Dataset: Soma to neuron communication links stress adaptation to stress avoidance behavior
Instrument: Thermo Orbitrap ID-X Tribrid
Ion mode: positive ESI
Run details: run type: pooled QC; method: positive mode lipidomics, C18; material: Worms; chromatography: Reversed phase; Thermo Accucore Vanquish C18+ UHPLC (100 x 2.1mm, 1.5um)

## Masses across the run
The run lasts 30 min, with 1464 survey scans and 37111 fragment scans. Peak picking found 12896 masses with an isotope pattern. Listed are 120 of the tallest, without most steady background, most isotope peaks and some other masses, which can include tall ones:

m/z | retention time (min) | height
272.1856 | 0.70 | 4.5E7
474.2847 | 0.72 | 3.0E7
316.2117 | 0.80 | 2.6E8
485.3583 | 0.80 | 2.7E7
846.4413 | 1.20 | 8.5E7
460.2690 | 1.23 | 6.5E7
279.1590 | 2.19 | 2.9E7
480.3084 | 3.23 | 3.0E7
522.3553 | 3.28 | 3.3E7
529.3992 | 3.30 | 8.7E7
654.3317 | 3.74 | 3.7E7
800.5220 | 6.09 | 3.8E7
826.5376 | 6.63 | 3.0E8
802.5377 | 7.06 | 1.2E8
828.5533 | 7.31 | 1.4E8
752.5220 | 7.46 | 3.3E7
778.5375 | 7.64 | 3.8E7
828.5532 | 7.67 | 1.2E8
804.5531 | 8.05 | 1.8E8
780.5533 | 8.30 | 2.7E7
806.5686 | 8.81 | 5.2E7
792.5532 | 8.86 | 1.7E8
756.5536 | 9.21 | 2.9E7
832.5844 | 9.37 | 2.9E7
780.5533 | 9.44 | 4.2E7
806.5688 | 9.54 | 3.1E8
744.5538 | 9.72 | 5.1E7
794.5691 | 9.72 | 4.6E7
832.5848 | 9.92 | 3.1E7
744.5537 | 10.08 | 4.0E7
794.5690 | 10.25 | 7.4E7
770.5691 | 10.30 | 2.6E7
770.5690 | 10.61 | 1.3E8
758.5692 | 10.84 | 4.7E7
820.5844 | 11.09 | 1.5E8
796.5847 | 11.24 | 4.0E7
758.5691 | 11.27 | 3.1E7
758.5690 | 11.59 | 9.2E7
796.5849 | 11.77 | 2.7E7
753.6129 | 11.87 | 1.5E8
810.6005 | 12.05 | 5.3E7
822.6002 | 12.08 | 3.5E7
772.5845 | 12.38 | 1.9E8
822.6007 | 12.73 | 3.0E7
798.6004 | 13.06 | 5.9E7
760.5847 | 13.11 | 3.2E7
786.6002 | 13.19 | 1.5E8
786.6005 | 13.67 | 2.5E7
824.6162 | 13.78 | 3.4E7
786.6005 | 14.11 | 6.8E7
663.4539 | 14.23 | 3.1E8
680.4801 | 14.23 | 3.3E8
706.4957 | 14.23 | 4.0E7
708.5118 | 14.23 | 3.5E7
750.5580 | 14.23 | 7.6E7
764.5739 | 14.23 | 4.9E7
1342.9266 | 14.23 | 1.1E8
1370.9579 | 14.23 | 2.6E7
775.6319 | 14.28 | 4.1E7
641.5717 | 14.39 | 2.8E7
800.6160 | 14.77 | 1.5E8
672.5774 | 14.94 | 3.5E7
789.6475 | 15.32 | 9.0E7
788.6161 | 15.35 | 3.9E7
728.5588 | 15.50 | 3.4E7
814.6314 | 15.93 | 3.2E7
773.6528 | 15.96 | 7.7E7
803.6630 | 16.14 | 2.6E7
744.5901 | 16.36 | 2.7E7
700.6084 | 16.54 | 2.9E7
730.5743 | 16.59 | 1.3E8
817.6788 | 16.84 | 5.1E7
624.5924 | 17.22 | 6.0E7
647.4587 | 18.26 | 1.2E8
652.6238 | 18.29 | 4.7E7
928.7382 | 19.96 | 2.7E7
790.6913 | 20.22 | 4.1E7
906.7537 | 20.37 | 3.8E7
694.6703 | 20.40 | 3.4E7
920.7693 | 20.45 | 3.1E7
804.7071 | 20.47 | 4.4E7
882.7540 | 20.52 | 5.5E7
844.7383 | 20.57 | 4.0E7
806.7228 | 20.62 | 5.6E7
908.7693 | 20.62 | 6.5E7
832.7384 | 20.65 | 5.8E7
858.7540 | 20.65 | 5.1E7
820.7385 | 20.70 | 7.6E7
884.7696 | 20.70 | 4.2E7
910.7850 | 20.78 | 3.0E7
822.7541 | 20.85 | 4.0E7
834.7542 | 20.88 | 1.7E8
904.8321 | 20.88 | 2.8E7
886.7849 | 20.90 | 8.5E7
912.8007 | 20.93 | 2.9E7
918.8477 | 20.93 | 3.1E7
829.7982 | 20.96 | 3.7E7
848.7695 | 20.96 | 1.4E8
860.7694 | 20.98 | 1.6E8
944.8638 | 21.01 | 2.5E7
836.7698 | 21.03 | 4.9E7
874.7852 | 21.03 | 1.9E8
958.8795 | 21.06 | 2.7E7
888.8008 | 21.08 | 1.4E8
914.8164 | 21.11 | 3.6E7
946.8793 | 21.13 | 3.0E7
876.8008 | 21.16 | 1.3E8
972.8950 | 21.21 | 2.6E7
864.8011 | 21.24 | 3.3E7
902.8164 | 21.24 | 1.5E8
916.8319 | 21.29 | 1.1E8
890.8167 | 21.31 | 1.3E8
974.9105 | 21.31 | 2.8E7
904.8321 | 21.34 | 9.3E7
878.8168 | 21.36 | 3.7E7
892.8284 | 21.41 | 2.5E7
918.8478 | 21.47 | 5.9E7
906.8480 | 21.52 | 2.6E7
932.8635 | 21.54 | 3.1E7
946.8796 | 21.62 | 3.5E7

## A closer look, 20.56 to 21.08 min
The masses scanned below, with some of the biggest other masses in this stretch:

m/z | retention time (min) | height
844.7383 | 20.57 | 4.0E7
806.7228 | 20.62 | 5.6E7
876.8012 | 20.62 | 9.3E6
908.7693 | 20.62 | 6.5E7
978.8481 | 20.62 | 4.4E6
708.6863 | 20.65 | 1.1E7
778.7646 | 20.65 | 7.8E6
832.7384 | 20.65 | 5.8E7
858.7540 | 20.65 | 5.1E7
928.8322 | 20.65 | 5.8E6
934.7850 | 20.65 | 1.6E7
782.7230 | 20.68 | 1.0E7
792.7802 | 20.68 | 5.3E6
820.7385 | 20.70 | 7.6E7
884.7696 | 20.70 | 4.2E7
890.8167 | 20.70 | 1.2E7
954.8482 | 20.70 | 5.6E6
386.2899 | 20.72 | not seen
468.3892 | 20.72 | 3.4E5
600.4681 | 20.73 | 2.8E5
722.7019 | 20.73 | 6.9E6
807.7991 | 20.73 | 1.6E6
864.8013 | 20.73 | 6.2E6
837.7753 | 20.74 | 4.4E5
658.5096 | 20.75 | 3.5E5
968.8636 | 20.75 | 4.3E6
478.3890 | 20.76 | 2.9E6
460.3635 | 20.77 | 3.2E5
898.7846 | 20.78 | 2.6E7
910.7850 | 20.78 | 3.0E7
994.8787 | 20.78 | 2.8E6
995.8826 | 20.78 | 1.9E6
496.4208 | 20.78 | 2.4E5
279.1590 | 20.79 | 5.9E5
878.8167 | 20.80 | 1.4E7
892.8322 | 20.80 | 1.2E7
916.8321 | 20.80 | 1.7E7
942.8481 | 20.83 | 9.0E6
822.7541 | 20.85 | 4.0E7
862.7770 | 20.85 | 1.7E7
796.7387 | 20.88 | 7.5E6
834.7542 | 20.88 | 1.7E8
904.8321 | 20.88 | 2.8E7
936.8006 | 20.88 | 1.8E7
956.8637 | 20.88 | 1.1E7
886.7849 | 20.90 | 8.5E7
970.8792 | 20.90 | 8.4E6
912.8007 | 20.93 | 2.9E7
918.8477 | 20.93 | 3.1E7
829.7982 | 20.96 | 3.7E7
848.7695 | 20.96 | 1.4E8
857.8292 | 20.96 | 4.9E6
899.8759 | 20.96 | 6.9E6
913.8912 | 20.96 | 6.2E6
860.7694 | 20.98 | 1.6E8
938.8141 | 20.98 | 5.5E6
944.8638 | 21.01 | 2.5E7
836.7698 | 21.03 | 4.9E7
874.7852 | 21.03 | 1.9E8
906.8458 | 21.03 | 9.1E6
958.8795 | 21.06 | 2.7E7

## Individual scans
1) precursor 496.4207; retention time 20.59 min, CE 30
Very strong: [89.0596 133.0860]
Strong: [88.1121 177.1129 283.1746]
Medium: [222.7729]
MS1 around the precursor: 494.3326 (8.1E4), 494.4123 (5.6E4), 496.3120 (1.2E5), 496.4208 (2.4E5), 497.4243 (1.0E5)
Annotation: Ion formula C26H58NO7+; adduct and structure open. Confidence 0.92.
Assigned peaks:
- 283.1746: C12H27O7+

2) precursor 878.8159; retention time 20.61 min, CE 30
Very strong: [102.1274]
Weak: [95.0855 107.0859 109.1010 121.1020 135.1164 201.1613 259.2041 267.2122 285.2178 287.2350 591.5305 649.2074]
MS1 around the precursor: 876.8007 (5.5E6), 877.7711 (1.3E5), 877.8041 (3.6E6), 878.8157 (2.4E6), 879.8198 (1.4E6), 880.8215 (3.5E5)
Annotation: Best ion formula, uncertain: C55H108NO6+. Confidence 0.76.

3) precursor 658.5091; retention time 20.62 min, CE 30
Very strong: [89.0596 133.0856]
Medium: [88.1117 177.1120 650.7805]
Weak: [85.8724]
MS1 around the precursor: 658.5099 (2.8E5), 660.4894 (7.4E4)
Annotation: C33H72NO11+; most likely C33H68O11 as [M+NH4]+. No structure assigned. Confidence 0.77.
Assigned peaks:
- 89.0596: C4H9O2+
- 133.0856: C6H13O3+
- 177.1120: C8H17O4+
Chance of each structure for C33H68O11 [M+NH4]+:
- C13-Alcohol-10-ethoxylate, CCCCCCCCCCCCCOCCOCCOCCOCCOCCOCCOCCOCCOCCOCCO (0.23)
- CCCCCCCCCCCC(C)OCCOCCOCCOCCOCCOCCOCCOCCOCCOCCO (0.20)
- CC(C)CCCCCCCCCCOCCOCCOCCOCCOCCOCCOCCOCCOCCOCCO (0.05)
- none of these (0.52)

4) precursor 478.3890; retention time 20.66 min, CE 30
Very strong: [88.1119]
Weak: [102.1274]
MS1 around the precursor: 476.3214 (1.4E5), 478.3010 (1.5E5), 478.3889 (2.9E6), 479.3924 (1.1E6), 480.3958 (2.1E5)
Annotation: Ion formula C29H52NO4+; adduct and structure open. Confidence 0.97.
Assigned peaks:
- 88.1119: C5H14N+

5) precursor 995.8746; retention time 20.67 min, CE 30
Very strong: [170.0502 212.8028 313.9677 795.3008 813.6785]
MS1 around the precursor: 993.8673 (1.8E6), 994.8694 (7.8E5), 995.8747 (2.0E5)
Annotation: Best ion formula, uncertain: C63H115N2O6+. This ion alone may not settle the call. Much of the strong signal is not assigned to this ion.

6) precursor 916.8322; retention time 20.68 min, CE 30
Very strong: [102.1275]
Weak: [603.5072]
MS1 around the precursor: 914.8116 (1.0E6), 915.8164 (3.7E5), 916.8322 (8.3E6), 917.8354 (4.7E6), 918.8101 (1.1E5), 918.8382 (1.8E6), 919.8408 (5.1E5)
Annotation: Best ion formula, uncertain: C58H110NO6+. Confidence 0.89.

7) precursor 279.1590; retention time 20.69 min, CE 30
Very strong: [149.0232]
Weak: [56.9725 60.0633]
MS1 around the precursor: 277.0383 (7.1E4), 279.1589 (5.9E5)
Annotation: C16H23O4+; most likely C16H22O4 as [M+H]+. No structure assigned. Confidence 0.74.
Assigned peaks:
- 149.0232: C8H5O3+
Chance of each structure for C16H22O4 [M+H]+:
- Dibutyl phthalate, CCCCOC(=O)c1ccccc1C(=O)OCCCC (0.26)
- Diisobutyl phthalate, CC(C)COC(=O)c1ccccc1C(=O)OCC(C)C (0.07)
- Octyl hydrogen phthalate, CCCCCCCCOC(=O)c1ccccc1C(=O)O (0.06)
- 2-Methyl butyl propyl phthalate, CCCOC(=O)c1ccccc1C(=O)OCC(C)CC (0.03)
- none of these (0.58)

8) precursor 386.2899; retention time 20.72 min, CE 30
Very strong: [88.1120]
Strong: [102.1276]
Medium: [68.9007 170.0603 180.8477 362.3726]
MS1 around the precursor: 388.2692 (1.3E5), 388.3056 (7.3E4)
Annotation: Ion formula C21H40NO5+; adduct and structure open. Confidence 0.95.
Assigned peaks:
- 88.1120: C5H14N+
- 102.1276: C6H16N+

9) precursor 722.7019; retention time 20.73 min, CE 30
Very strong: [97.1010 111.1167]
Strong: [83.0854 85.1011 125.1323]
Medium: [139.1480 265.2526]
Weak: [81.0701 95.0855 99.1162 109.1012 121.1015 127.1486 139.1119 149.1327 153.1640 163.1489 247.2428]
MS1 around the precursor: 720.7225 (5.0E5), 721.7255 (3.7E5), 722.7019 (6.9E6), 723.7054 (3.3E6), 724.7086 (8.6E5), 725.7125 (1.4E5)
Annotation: Best ion formula, uncertain: C46H92NO4+. Confidence 0.85.
Assigned peaks:
- 81.0701: C6H9+
- 83.0854: C6H11+
- 85.1011: C6H13+
- 95.0855: C7H11+
- 97.1010: C7H13+
- 99.1162: C7H15+
- 109.1012: C8H13+
- 111.1167: C8H15+
- 121.1015: C9H13+
- 125.1323: C9H17+
- 139.1480: C10H19+
- 149.1327: C11H17+
- 153.1640: C11H21+
- 265.2526: C18H33O+

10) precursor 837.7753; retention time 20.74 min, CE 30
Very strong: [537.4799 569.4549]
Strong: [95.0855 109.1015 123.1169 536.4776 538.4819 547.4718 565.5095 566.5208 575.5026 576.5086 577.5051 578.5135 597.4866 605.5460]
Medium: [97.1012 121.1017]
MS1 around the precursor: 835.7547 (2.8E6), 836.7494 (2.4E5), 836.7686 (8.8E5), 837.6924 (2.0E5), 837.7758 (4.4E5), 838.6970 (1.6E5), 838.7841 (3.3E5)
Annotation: Best ion formula, uncertain: C52H102NO6+. The selected precursor is its M+1 isotope peak.

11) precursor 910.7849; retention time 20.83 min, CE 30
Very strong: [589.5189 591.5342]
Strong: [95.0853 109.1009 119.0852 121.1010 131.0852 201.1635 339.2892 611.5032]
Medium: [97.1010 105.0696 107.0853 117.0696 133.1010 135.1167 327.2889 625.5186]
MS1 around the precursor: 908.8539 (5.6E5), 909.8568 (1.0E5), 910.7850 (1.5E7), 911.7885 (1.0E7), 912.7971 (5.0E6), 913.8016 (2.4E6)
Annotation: [M+NH4]+ of TG 55:6, C58H100O6 (rule-based lipid annotation).
Assigned peaks:
- 95.0853: C7H11+
- 97.1010: C7H13+
- 105.0696: C8H9+
- 107.0853: C8H11+
- 109.1009: C8H13+
- 117.0696: C9H9+
- 119.0852: C9H11+
- 121.1010: C9H13+
- 131.0852: C10H11+
- 133.1010: C10H13+
- 135.1167: C10H15+
- 201.1635: C15H21+
- 327.2889: C20H39O3+
- 339.2892: C21H39O3+
- 589.5189: C38H69O4+
- 591.5342: C38H71O4+
- 611.5032: C40H67O4+
- 625.5186: C41H69O4+

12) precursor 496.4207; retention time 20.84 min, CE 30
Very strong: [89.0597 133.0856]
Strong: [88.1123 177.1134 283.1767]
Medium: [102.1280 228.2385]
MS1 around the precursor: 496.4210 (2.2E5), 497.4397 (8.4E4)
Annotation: Ion formula C26H58NO7+; adduct and structure open. Confidence 0.92.

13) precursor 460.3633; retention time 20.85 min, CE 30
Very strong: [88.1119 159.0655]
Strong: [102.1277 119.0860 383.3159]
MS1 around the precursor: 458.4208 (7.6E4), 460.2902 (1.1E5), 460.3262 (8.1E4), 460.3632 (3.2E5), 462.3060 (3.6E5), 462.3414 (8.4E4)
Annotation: Ion formula C25H50NO6+; adduct and structure open. Confidence 0.96.
Assigned peaks:
- 119.0860: C9H11+
- 159.0655: C7H11O4+
- 383.3159: C23H43O4+

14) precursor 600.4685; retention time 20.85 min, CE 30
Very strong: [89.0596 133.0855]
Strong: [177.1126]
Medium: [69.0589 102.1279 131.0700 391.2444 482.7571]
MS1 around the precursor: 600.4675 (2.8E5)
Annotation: Ion formula C30H66NO10+; adduct and structure open. Confidence 0.99.
Assigned peaks:
- 89.0596: C4H9O2+
- 131.0700: C6H11O3+
- 133.0855: C6H13O3+
- 177.1126: C8H17O4+

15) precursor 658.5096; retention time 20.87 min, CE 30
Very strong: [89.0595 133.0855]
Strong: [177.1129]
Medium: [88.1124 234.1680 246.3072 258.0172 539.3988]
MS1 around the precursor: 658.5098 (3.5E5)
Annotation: Best ion formula, uncertain: C33H72NO11+. Confidence 0.63.
Assigned peaks:
- 89.0595: C4H9O2+
- 133.0855: C6H13O3+
Chance of each structure for C33H68O11 [M+NH4]+:
- C13-Alcohol-10-ethoxylate, CCCCCCCCCCCCCOCCOCCOCCOCCOCCOCCOCCOCCOCCOCCO (0.16)
- none of these (0.84)

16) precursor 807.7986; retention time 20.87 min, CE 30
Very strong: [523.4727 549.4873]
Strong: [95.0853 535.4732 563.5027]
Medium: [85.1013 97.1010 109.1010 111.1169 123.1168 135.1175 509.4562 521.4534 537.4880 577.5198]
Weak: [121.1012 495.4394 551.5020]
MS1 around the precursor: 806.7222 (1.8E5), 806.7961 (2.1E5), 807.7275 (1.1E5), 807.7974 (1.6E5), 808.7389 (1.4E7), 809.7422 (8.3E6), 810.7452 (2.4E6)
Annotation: Fragments with one fitting formula: 123.1168 C9H15+, 121.1012 C9H13+, 111.1169 C8H15+, 109.1010 C8H13+, 97.1010 C7H13+, 95.0853 C7H11+, 85.1013 C6H13+.

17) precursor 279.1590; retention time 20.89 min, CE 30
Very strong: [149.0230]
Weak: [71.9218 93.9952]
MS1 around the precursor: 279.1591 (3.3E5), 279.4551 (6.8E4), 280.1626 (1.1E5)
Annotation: Ion formula C16H23O4+; adduct and structure open. Confidence 0.93.
Assigned peaks:
- 149.0230: C8H5O3+
Chance of each structure for C16H22O4 [M+H]+:
- Dibutyl phthalate, CCCCOC(=O)c1ccccc1C(=O)OCCCC (0.26)
- Octyl hydrogen phthalate, CCCCCCCCOC(=O)c1ccccc1C(=O)O (0.05)
- Diisobutyl phthalate, CC(C)COC(=O)c1ccccc1C(=O)OCC(C)C (0.05)
- none of these (0.64)

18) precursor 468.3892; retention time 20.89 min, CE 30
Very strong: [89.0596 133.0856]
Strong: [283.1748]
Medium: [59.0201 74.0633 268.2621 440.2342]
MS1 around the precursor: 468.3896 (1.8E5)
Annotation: C24H54NO7+; most likely C24H50O7 as [M+NH4]+. No structure assigned. Confidence 0.74.
Assigned peaks:
- 283.1748: C12H27O7+
Chance of each structure for C24H50O7 [M+NH4]+:
- Hexaethylene glycol monododecyl ether, CCCCCCCCCCCCOCCOCCOCCOCCOCCOCCO (0.14)
- CCCCCCCCCCC(C)OCCOCCOCCOCCOCCOCCO (in silico) (0.10)
- CC(C)CC(C)CC(CC(C)C)OCCOCCOCCOCCOCCOCCO (0.05)
- none of these (0.71)

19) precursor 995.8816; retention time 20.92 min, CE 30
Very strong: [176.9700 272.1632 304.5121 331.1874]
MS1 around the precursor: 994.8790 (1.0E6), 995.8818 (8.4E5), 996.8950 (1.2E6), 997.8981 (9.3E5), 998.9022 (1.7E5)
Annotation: Best ion formula, uncertain: C64H116NO6+. The selected precursor is its M+1 isotope peak.

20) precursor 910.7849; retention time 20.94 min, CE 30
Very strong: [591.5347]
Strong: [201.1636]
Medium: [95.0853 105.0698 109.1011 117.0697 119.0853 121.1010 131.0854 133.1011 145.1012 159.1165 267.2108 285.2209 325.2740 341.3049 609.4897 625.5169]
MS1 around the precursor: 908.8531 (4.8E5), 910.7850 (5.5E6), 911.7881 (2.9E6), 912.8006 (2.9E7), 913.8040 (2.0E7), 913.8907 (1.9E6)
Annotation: C58H104NO6+; most likely C58H100O6 as [M+NH4]+. No structure assigned. Confidence 1.00.
Assigned peaks:
- 95.0853: C7H11+
- 105.0698: C8H9+
- 109.1011: C8H13+
- 117.0697: C9H9+
- 119.0853: C9H11+
- 121.1010: C9H13+
- 131.0854: C10H11+
- 133.1011: C10H13+
- 145.1012: C11H13+
- 159.1165: C12H15+
- 201.1636: C15H21+
- 267.2108: C20H27+
- 285.2209: C20H29O+
- 325.2740: C20H37O3+
- 341.3049: C21H41O3+
- 591.5347: C38H71O4+
- 625.5169: C41H69O4+

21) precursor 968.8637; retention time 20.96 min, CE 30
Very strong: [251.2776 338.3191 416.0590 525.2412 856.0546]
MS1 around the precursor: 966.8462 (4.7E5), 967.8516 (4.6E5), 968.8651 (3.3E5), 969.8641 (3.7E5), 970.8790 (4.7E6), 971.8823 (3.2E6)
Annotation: Best ion formula, uncertain: C62H114NO6+. Much of the strong signal is not assigned to this ion.

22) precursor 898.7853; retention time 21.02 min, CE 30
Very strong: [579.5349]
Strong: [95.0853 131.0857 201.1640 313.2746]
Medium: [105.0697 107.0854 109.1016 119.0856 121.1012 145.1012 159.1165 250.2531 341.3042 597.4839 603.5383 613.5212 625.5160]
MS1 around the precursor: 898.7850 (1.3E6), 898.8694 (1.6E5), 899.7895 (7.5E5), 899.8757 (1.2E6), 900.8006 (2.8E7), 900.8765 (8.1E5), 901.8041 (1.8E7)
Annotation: [M+NH4]+ of TG 54:5, C57H100O6 (rule-based lipid annotation).
Assigned peaks:
- 95.0853: C7H11+
- 105.0697: C8H9+
- 107.0854: C8H11+
- 109.1016: C8H13+
- 119.0856: C9H11+
- 121.1012: C9H13+
- 131.0857: C10H11+
- 145.1012: C11H13+
- 159.1165: C12H15+
- 201.1640: C15H21+
- 250.2531: C17H32N+
- 341.3042: C21H41O3+
- 579.5349: C37H71O4+

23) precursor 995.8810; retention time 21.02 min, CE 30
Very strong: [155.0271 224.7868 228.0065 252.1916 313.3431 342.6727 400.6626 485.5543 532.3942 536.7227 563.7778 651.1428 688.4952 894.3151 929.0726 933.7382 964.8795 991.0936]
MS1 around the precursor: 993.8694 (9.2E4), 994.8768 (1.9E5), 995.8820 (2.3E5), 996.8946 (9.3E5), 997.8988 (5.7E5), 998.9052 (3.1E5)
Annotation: Best ion formula, uncertain: C64H116NO6+. The selected precursor is its M+1 isotope peak.

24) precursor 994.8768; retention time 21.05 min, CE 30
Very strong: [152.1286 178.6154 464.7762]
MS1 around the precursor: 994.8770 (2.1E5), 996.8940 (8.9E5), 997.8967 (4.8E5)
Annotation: Best ion formula, uncertain: C64H116NO6+. A better scan would help confirm this. Much of the strong signal is not assigned to this ion.

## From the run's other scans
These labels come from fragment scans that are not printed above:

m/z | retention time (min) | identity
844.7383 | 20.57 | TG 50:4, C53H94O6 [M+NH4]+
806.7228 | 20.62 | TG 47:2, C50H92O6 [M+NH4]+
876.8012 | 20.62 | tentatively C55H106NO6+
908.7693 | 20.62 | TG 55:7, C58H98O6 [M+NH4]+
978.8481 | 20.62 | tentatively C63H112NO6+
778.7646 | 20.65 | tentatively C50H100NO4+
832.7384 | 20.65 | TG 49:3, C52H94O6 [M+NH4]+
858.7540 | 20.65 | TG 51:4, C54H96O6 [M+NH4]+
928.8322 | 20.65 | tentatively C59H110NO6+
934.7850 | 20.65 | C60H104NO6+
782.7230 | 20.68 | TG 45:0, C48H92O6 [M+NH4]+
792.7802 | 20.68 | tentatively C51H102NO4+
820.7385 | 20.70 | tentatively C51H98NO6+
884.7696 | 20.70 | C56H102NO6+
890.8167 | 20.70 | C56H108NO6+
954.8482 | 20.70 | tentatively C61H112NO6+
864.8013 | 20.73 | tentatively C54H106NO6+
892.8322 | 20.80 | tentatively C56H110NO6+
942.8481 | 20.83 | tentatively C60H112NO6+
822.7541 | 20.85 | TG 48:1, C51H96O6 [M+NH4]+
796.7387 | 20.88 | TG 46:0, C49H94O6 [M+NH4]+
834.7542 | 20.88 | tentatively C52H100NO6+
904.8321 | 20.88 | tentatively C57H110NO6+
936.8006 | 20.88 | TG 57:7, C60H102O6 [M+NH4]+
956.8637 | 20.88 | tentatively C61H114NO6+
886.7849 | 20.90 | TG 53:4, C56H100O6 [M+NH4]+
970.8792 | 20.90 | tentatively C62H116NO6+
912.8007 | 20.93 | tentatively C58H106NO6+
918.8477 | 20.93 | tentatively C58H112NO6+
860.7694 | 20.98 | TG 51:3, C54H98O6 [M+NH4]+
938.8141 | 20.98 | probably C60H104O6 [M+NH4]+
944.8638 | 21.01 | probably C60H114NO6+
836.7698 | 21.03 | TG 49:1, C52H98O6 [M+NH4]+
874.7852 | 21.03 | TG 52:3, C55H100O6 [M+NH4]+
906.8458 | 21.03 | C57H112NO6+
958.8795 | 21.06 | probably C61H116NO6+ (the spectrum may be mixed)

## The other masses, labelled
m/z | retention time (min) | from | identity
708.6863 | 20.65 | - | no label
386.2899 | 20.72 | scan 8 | C21H40NO5+ (not in the survey scan, so doubtful)
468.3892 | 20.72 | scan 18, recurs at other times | probably C24H50O7 [M+NH4]+ (perhaps background, or a peak's tail)
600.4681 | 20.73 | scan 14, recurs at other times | C30H66NO10+ (perhaps background, or a peak's tail)
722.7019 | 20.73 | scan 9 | tentatively C46H92NO4+
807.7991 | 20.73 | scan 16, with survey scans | probably an isotope peak of 806.7958
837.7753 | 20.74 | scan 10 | perhaps an isotope peak of C52H102NO6+
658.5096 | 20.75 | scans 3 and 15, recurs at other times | probably C33H68O11 [M+NH4]+ (perhaps background, or a peak's tail)
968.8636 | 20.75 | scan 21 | tentatively C62H114NO6+ (the spectrum may be mixed)
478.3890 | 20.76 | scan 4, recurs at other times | C29H52NO4+ (perhaps background, or a peak's tail)
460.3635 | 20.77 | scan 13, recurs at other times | C25H50NO6+ (perhaps background, or a peak's tail)
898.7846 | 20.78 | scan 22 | TG 54:5, C57H100O6 [M+NH4]+
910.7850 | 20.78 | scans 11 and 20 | TG 55:6, C58H100O6 [M+NH4]+
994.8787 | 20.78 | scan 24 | tentatively C64H116NO6+ (the spectrum may be mixed)
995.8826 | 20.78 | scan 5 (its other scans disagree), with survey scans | probably an isotope peak of 994.8787, and not the ion that its scan alone suggests
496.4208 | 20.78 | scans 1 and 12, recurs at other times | C26H58NO7+ (perhaps background, or a peak's tail)
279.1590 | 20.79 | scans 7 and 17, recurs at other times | probably C16H22O4 [M+H]+ (perhaps background, or a peak's tail)
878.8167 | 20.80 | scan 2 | tentatively C55H108NO6+
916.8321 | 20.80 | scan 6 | tentatively C58H110NO6+
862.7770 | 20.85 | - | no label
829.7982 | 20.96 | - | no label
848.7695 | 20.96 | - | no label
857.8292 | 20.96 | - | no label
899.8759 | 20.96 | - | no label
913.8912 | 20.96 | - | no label